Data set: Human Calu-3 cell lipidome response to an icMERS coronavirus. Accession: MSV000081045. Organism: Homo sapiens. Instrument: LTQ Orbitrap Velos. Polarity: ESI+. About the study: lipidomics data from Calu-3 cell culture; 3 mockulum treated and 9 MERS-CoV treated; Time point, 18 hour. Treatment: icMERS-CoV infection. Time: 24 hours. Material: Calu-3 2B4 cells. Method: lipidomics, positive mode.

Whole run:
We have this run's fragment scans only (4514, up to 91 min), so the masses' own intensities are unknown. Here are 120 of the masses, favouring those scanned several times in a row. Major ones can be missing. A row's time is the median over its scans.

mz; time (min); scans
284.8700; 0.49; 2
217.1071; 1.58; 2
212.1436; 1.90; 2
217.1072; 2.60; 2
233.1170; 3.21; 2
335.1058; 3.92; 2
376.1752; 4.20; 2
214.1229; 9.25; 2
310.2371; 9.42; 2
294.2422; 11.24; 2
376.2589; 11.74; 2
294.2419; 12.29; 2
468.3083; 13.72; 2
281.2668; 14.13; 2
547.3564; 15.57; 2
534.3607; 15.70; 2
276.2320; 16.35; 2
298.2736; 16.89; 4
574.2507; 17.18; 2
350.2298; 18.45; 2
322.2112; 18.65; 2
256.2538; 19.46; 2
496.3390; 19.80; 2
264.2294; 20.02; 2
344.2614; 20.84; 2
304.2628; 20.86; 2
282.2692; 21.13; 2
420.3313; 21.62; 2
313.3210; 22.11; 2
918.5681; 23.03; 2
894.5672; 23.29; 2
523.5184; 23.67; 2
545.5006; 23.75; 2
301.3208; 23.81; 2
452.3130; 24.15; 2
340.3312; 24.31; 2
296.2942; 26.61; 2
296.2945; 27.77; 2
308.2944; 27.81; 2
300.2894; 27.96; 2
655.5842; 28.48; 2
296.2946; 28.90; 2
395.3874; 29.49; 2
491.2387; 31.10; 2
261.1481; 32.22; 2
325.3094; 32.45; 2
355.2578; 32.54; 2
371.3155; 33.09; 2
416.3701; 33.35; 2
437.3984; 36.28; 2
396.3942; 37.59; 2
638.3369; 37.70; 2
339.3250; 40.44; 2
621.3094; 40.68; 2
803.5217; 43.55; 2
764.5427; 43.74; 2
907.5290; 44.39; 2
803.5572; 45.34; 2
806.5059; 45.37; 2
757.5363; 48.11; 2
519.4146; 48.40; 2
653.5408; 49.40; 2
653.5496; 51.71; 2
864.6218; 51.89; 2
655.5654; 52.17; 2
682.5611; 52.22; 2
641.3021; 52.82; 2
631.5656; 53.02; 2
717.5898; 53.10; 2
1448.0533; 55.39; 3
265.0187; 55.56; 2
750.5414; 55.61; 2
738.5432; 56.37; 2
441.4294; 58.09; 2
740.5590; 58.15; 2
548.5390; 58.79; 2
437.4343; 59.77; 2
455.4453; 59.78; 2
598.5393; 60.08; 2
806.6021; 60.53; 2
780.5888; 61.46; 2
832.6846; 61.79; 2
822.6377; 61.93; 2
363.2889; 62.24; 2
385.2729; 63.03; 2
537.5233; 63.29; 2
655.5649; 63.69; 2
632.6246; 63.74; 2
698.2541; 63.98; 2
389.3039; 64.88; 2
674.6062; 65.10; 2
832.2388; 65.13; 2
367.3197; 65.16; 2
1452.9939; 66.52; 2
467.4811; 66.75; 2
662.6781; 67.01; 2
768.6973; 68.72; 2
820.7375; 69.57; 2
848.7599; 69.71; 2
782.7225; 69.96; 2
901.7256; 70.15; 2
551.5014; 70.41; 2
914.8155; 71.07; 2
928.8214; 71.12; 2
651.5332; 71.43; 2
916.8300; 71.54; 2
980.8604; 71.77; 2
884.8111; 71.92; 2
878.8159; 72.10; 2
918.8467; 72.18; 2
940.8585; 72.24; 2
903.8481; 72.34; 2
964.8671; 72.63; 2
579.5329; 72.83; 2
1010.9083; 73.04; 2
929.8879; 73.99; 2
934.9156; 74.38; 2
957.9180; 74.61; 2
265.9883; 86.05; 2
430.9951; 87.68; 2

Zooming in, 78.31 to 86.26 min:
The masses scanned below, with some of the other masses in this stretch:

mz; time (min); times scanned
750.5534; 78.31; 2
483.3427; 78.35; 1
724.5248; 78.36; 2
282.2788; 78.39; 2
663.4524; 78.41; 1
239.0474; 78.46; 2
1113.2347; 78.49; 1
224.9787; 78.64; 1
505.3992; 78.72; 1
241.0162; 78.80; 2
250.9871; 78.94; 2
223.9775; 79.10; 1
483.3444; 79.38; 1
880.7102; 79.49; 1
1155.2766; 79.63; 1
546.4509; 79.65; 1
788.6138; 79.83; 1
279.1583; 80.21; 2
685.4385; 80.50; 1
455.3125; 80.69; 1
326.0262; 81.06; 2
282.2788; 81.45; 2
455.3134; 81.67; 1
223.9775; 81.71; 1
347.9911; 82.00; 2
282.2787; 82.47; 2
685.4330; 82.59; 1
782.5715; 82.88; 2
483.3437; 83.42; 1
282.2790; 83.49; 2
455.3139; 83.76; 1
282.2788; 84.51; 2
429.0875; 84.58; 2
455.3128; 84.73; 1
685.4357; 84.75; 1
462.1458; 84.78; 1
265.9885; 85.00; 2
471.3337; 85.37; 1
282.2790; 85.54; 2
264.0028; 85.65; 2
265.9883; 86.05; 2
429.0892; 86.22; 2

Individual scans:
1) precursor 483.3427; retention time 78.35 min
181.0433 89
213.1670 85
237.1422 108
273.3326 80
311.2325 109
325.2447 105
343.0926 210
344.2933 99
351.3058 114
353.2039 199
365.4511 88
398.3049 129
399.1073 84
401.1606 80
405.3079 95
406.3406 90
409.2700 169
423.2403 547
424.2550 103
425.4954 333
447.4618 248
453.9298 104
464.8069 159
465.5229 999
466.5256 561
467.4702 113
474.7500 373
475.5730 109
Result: Ion formula probably C29H48NaO4+. This scan alone may not settle the call.

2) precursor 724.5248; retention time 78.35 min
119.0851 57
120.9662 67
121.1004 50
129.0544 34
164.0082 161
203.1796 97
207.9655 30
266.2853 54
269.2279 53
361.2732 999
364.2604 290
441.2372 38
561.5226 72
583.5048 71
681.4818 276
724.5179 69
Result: [M+H]+ of PE O-36:5, C41H74NO7P.
Peaks: 681.4818 C39H70O7P+ | 561.5226 C37H69O3+ | 364.2604 C18H39NO4P+ | 361.2732 C23H37O3+ | 266.2853 C18H36N+ | 203.1796 C15H23+ | 121.1004 C9H13+ | 119.0851 C9H11+

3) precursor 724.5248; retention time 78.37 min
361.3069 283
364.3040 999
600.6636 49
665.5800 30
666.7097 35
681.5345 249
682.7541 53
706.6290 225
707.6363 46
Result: Composition C41H75NO7P+; not identified further. This scan alone may not settle the call.

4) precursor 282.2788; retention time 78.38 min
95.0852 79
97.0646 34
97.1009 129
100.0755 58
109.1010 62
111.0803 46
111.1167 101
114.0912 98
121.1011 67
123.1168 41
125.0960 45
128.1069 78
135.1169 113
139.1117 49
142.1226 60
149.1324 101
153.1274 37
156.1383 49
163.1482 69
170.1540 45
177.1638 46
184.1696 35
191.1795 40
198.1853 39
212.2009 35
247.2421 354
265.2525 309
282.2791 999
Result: Lipid FA 18:1 amide (C18H35NO, [M+H]+), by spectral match.
Peaks: 282.2791 precursor | 265.2525 C18H33O+ | 247.2421 C18H31+ | 212.2009 C13H26NO+ | 198.1853 C12H24NO+ | 184.1696 C11H22NO+ | 170.1540 C10H20NO+ | 156.1383 C9H18NO+ | 153.1274 C10H17O+ | 149.1324 C11H17+ | 142.1226 C8H16NO+ | 139.1117 C9H15O+ | 135.1169 C10H15+ | 128.1069 C7H14NO+ | 125.0960 C8H13O+ | 123.1168 C9H15+ | 121.1011 C9H13+ | 114.0912 C6H12NO+ | 111.1167 C8H15+ | 111.0803 C7H11O+ | 109.1010 C8H13+ | 100.0755 C5H10NO+ | 97.1009 C7H13+ | 97.0646 C6H9O+ | 95.0852 C7H11+

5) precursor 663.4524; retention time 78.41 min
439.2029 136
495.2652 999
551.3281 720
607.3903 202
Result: Tentatively Tris(2,4-di-tert-butylphenyl)phosphate, CC(C)(C)c1ccc(OP(=O)(Oc2ccc(C(C)(C)C)cc2C(C)(C)C)Oc2ccc(C(C)(C)C)cc2C(C)(C)C)c(C(C)(C)C)c1 (C42H63O4P, [M+H]+). Likely class: Organic phosphoric acids and derivatives.
Candidates for C42H63O4P [M+H]+, with the chance of each: 54% Tris(2,4-di-tert-butylphenyl)phosphate, CC(C)(C)c1ccc(OP(=O)(Oc2ccc(C(C)(C)C)cc2C(C)(C)C)Oc2ccc(C(C)(C)C)cc2C(C)(C)C)c(C(C)(C)C)c1 | 4% tris(3,5-ditert-butylphenyl) phosphate, CC(C)(C)c1cc(OP(=O)(Oc2cc(C(C)(C)C)cc(C(C)(C)C)c2)Oc2cc(C(C)(C)C)cc(C(C)(C)C)c2)cc(C(C)(C)C)c1 | 42% other
Peaks: 607.3903 C38H56O4P+ | 551.3281 C34H48O4P+ | 495.2652 C30H40O4P+ | 439.2029 C26H32O4P+

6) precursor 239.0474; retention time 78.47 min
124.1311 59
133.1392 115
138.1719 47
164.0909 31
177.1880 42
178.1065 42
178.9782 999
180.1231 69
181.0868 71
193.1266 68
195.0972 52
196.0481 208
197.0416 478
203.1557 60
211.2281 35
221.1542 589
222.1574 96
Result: Likely inorganic or metal-containing ion. This scan alone may not settle the call.

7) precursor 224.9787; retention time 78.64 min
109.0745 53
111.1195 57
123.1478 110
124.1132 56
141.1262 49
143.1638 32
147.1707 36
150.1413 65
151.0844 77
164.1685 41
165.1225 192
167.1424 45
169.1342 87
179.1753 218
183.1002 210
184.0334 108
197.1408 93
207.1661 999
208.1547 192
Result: Unknown.

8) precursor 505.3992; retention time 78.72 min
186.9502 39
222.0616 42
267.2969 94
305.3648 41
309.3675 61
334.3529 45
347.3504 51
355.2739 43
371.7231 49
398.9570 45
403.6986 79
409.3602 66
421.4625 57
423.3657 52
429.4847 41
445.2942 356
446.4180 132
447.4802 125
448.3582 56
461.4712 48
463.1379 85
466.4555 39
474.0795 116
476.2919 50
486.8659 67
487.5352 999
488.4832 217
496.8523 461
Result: Ion formula probably C30H53N2O4+. This scan alone may not settle the call.

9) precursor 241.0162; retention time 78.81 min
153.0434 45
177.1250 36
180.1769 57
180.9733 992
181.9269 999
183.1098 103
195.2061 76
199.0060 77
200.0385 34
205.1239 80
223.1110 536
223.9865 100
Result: Likely inorganic or metal-containing ion.

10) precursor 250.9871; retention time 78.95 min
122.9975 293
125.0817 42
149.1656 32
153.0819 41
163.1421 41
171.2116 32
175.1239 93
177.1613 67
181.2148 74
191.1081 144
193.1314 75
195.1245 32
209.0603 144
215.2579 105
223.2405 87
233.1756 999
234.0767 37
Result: Likely inorganic or metal-containing ion. This scan alone may not settle the call.

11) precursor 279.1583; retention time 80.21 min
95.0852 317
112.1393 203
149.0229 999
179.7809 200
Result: Likely formula C16H22O4 ([M+H]+, ion C16H23O4+).
Candidates for C16H22O4 [M+H]+, with the chance of each: 34% Dibutyl phthalate, CCCCOC(=O)c1ccccc1C(=O)OCCCC | 6% Diisobutyl phthalate, CC(C)COC(=O)c1ccccc1C(=O)OCC(C)C | 5% Octyl hydrogen phthalate, CCCCCCCCOC(=O)c1ccccc1C(=O)O | 55% other
Peaks: 149.0229 C8H5O3+ | 95.0852 C7H11+

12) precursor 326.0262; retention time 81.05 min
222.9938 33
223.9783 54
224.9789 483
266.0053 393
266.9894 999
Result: C12H12N3O4S2+ fits the precursor's mass; [M+H]+ of C12H11N3O4S2. Structure not assigned.
Peaks: 266.9894 C10H7N2O3S2+ | 266.0053 C10H8N3O2S2+ | 224.9789 C8H5N2O2S2+ | 223.9783 C4H6N3O4S2+

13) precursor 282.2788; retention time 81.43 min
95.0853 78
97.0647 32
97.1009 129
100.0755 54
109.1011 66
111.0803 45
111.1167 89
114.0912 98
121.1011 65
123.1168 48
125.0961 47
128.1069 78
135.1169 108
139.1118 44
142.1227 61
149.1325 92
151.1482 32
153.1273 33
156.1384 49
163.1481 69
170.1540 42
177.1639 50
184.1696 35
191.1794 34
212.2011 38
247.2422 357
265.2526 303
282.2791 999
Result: Lipid FA 18:1 amide (C18H35NO, [M+H]+), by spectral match.
Peaks: 282.2791 precursor | 265.2526 C18H33O+ | 247.2422 C18H31+ | 212.2011 C13H26NO+ | 184.1696 C11H22NO+ | 170.1540 C10H20NO+ | 156.1384 C9H18NO+ | 153.1273 C10H17O+ | 151.1482 C11H19+ | 149.1325 C11H17+ | 142.1227 C8H16NO+ | 139.1118 C9H15O+ | 135.1169 C10H15+ | 128.1069 C7H14NO+ | 125.0961 C8H13O+ | 123.1168 C9H15+ | 121.1011 C9H13+ | 114.0912 C6H12NO+ | 111.1167 C8H15+ | 111.0803 C7H11O+ | 109.1011 C8H13+ | 100.0755 C5H10NO+ | 97.1009 C7H13+ | 97.0647 C6H9O+ | 95.0853 C7H11+

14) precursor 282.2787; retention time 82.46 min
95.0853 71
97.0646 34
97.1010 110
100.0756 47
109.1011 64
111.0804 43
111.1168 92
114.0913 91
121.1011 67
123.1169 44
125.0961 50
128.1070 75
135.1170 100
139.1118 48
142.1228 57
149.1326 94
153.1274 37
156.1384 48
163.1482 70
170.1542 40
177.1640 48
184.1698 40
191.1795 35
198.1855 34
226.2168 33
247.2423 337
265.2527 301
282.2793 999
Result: C18H35NO, seen as [M+H]+: FA 18:1 amide. The chain is known only by its carbons and double bonds.
Peaks: 282.2793 precursor | 265.2527 C18H33O+ | 247.2423 C18H31+ | 226.2168 C14H28NO+ | 198.1855 C12H24NO+ | 184.1698 C11H22NO+ | 170.1542 C10H20NO+ | 156.1384 C9H18NO+ | 153.1274 C10H17O+ | 149.1326 C11H17+ | 142.1228 C8H16NO+ | 139.1118 C9H15O+ | 135.1170 C10H15+ | 128.1070 C7H14NO+ | 125.0961 C8H13O+ | 123.1169 C9H15+ | 121.1011 C9H13+ | 114.0913 C6H12NO+ | 111.1168 C8H15+ | 111.0804 C7H11O+ | 109.1011 C8H13+ | 100.0756 C5H10NO+ | 97.1010 C7H13+ | 97.0646 C6H9O+ | 95.0853 C7H11+

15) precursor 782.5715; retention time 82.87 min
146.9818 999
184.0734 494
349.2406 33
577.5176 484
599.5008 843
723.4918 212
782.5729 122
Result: Likely formula C42H82NO8P ([M+Na]+, ion C42H82NNaO8P+). Likely class: Glycerophospholipids.
Peaks: 782.5729 precursor | 723.4918 C39H73NaO8P+ | 146.9818 C2H5NaO4P+

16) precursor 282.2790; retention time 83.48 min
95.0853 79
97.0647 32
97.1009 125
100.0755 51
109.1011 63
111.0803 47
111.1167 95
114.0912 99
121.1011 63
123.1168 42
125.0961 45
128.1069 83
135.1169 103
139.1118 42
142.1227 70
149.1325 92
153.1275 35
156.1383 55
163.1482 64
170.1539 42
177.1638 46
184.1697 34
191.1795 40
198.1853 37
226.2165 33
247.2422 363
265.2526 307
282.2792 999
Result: [M+H]+ of FA 18:1 amide, C18H35NO; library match, given at the level the spectrum supports.
Peaks: 282.2792 precursor | 265.2526 C18H33O+ | 247.2422 C18H31+ | 226.2165 C14H28NO+ | 198.1853 C12H24NO+ | 184.1697 C11H22NO+ | 170.1539 C10H20NO+ | 156.1383 C9H18NO+ | 153.1275 C10H17O+ | 149.1325 C11H17+ | 142.1227 C8H16NO+ | 139.1118 C9H15O+ | 135.1169 C10H15+ | 128.1069 C7H14NO+ | 125.0961 C8H13O+ | 123.1168 C9H15+ | 121.1011 C9H13+ | 114.0912 C6H12NO+ | 111.1167 C8H15+ | 111.0803 C7H11O+ | 109.1011 C8H13+ | 100.0755 C5H10NO+ | 97.1009 C7H13+ | 97.0647 C6H9O+ | 95.0853 C7H11+

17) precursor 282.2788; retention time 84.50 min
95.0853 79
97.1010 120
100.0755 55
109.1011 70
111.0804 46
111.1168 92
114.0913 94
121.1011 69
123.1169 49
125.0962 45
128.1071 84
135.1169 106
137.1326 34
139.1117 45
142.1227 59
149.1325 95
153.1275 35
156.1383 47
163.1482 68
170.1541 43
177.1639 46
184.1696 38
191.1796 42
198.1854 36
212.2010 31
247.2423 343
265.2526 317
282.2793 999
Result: Lipid FA 18:1 amide (C18H35NO, [M+H]+), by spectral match.
Peaks: 282.2793 precursor | 265.2526 C18H33O+ | 247.2423 C18H31+ | 212.2010 C13H26NO+ | 198.1854 C12H24NO+ | 184.1696 C11H22NO+ | 170.1541 C10H20NO+ | 156.1383 C9H18NO+ | 153.1275 C10H17O+ | 149.1325 C11H17+ | 142.1227 C8H16NO+ | 139.1117 C9H15O+ | 137.1326 C10H17+ | 135.1169 C10H15+ | 128.1071 C7H14NO+ | 125.0962 C8H13O+ | 123.1169 C9H15+ | 121.1011 C9H13+ | 114.0913 C6H12NO+ | 111.1168 C8H15+ | 111.0804 C7H11O+ | 109.1011 C8H13+ | 100.0755 C5H10NO+ | 97.1010 C7H13+ | 95.0853 C7H11+

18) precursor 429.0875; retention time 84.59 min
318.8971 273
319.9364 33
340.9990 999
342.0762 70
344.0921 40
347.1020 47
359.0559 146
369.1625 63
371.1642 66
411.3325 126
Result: Likely siloxane background ion. This scan alone may not settle the call.

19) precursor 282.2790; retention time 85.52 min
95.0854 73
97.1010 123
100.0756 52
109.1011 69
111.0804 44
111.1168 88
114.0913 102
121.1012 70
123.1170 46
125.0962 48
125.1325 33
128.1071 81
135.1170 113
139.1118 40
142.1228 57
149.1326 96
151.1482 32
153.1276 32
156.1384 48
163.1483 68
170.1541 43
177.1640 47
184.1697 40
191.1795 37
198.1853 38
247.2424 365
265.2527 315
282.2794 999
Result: Lipid FA 18:1 amide (C18H35NO, [M+H]+), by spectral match.
Peaks: 282.2794 precursor | 265.2527 C18H33O+ | 247.2424 C18H31+ | 198.1853 C12H24NO+ | 184.1697 C11H22NO+ | 170.1541 C10H20NO+ | 156.1384 C9H18NO+ | 153.1276 C10H17O+ | 151.1482 C11H19+ | 149.1326 C11H17+ | 142.1228 C8H16NO+ | 139.1118 C9H15O+ | 135.1170 C10H15+ | 128.1071 C7H14NO+ | 125.1325 C9H17+ | 125.0962 C8H13O+ | 123.1170 C9H15+ | 121.1012 C9H13+ | 114.0913 C6H12NO+ | 111.1168 C8H15+ | 111.0804 C7H11O+ | 109.1011 C8H13+ | 100.0756 C5H10NO+ | 97.1010 C7H13+ | 95.0854 C7H11+

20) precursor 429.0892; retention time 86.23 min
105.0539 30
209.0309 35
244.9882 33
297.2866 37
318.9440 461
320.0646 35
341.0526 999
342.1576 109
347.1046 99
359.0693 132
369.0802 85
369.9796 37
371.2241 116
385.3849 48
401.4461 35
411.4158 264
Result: Likely siloxane background ion. This scan alone may not settle the call.

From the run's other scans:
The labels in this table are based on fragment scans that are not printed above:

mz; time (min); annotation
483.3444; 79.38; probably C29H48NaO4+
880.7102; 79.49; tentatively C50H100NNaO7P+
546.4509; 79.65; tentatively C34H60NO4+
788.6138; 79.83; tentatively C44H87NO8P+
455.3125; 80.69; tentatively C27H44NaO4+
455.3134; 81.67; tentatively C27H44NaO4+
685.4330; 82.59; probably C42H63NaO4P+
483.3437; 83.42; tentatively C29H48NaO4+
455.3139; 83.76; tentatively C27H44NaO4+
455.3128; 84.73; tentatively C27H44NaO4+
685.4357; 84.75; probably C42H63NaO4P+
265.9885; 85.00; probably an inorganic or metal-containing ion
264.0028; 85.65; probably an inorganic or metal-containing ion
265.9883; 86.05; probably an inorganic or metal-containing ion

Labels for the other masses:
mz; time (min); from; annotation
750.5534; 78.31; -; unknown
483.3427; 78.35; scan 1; tentatively C29H48NaO4+
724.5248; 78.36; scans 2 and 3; PE O-36:5, C41H74NO7P [M+H]+
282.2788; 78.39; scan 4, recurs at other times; putatively FA 18:1 amide, C18H35NO [M+H]+, usually a lab contaminant (perhaps background, or a peak's tail)
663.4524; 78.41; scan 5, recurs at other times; tentatively Tris(2,4-di-tert-butylphenyl)phosphate, C42H63O4P [M+H]+, usually a lab contaminant (perhaps background, or a peak's tail)
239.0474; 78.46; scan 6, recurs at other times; probably an inorganic or metal-containing ion (perhaps background, or a peak's tail)
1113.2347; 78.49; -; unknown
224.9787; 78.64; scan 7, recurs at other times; unknown (perhaps background, or a peak's tail)
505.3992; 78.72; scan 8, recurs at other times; tentatively C30H53N2O4+ (perhaps background, or a peak's tail)
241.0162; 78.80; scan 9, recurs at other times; probably an inorganic or metal-containing ion (perhaps background, or a peak's tail)
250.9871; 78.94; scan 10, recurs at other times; probably an inorganic or metal-containing ion (perhaps background, or a peak's tail)
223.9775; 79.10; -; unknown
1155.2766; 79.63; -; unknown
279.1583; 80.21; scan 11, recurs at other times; probably C16H22O4 [M+H]+ (perhaps background, or a peak's tail)
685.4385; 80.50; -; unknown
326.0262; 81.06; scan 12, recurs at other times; probably C12H11N3O4S2 [M+H]+ (perhaps background, or a peak's tail)
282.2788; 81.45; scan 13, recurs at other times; putatively FA 18:1 amide, C18H35NO [M+H]+, usually a lab contaminant (perhaps background, or a peak's tail)
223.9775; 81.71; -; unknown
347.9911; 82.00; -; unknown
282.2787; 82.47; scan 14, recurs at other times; putatively FA 18:1 amide, C18H35NO [M+H]+, usually a lab contaminant (perhaps background, or a peak's tail)
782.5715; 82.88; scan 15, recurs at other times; probably C42H82NO8P [M+Na]+ (perhaps background, or a peak's tail)
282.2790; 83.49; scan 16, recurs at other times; putatively FA 18:1 amide, C18H35NO [M+H]+, usually a lab contaminant (perhaps background, or a peak's tail)
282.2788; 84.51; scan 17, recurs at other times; putatively FA 18:1 amide, C18H35NO [M+H]+, usually a lab contaminant (perhaps background, or a peak's tail)
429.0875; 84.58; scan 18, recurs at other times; probably a siloxane background ion (perhaps background, or a peak's tail)
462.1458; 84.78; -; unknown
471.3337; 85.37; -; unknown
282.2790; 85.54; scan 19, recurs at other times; putatively FA 18:1 amide, C18H35NO [M+H]+, usually a lab contaminant (perhaps background, or a peak's tail)
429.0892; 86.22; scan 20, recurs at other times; probably a siloxane background ion (perhaps background, or a peak's tail)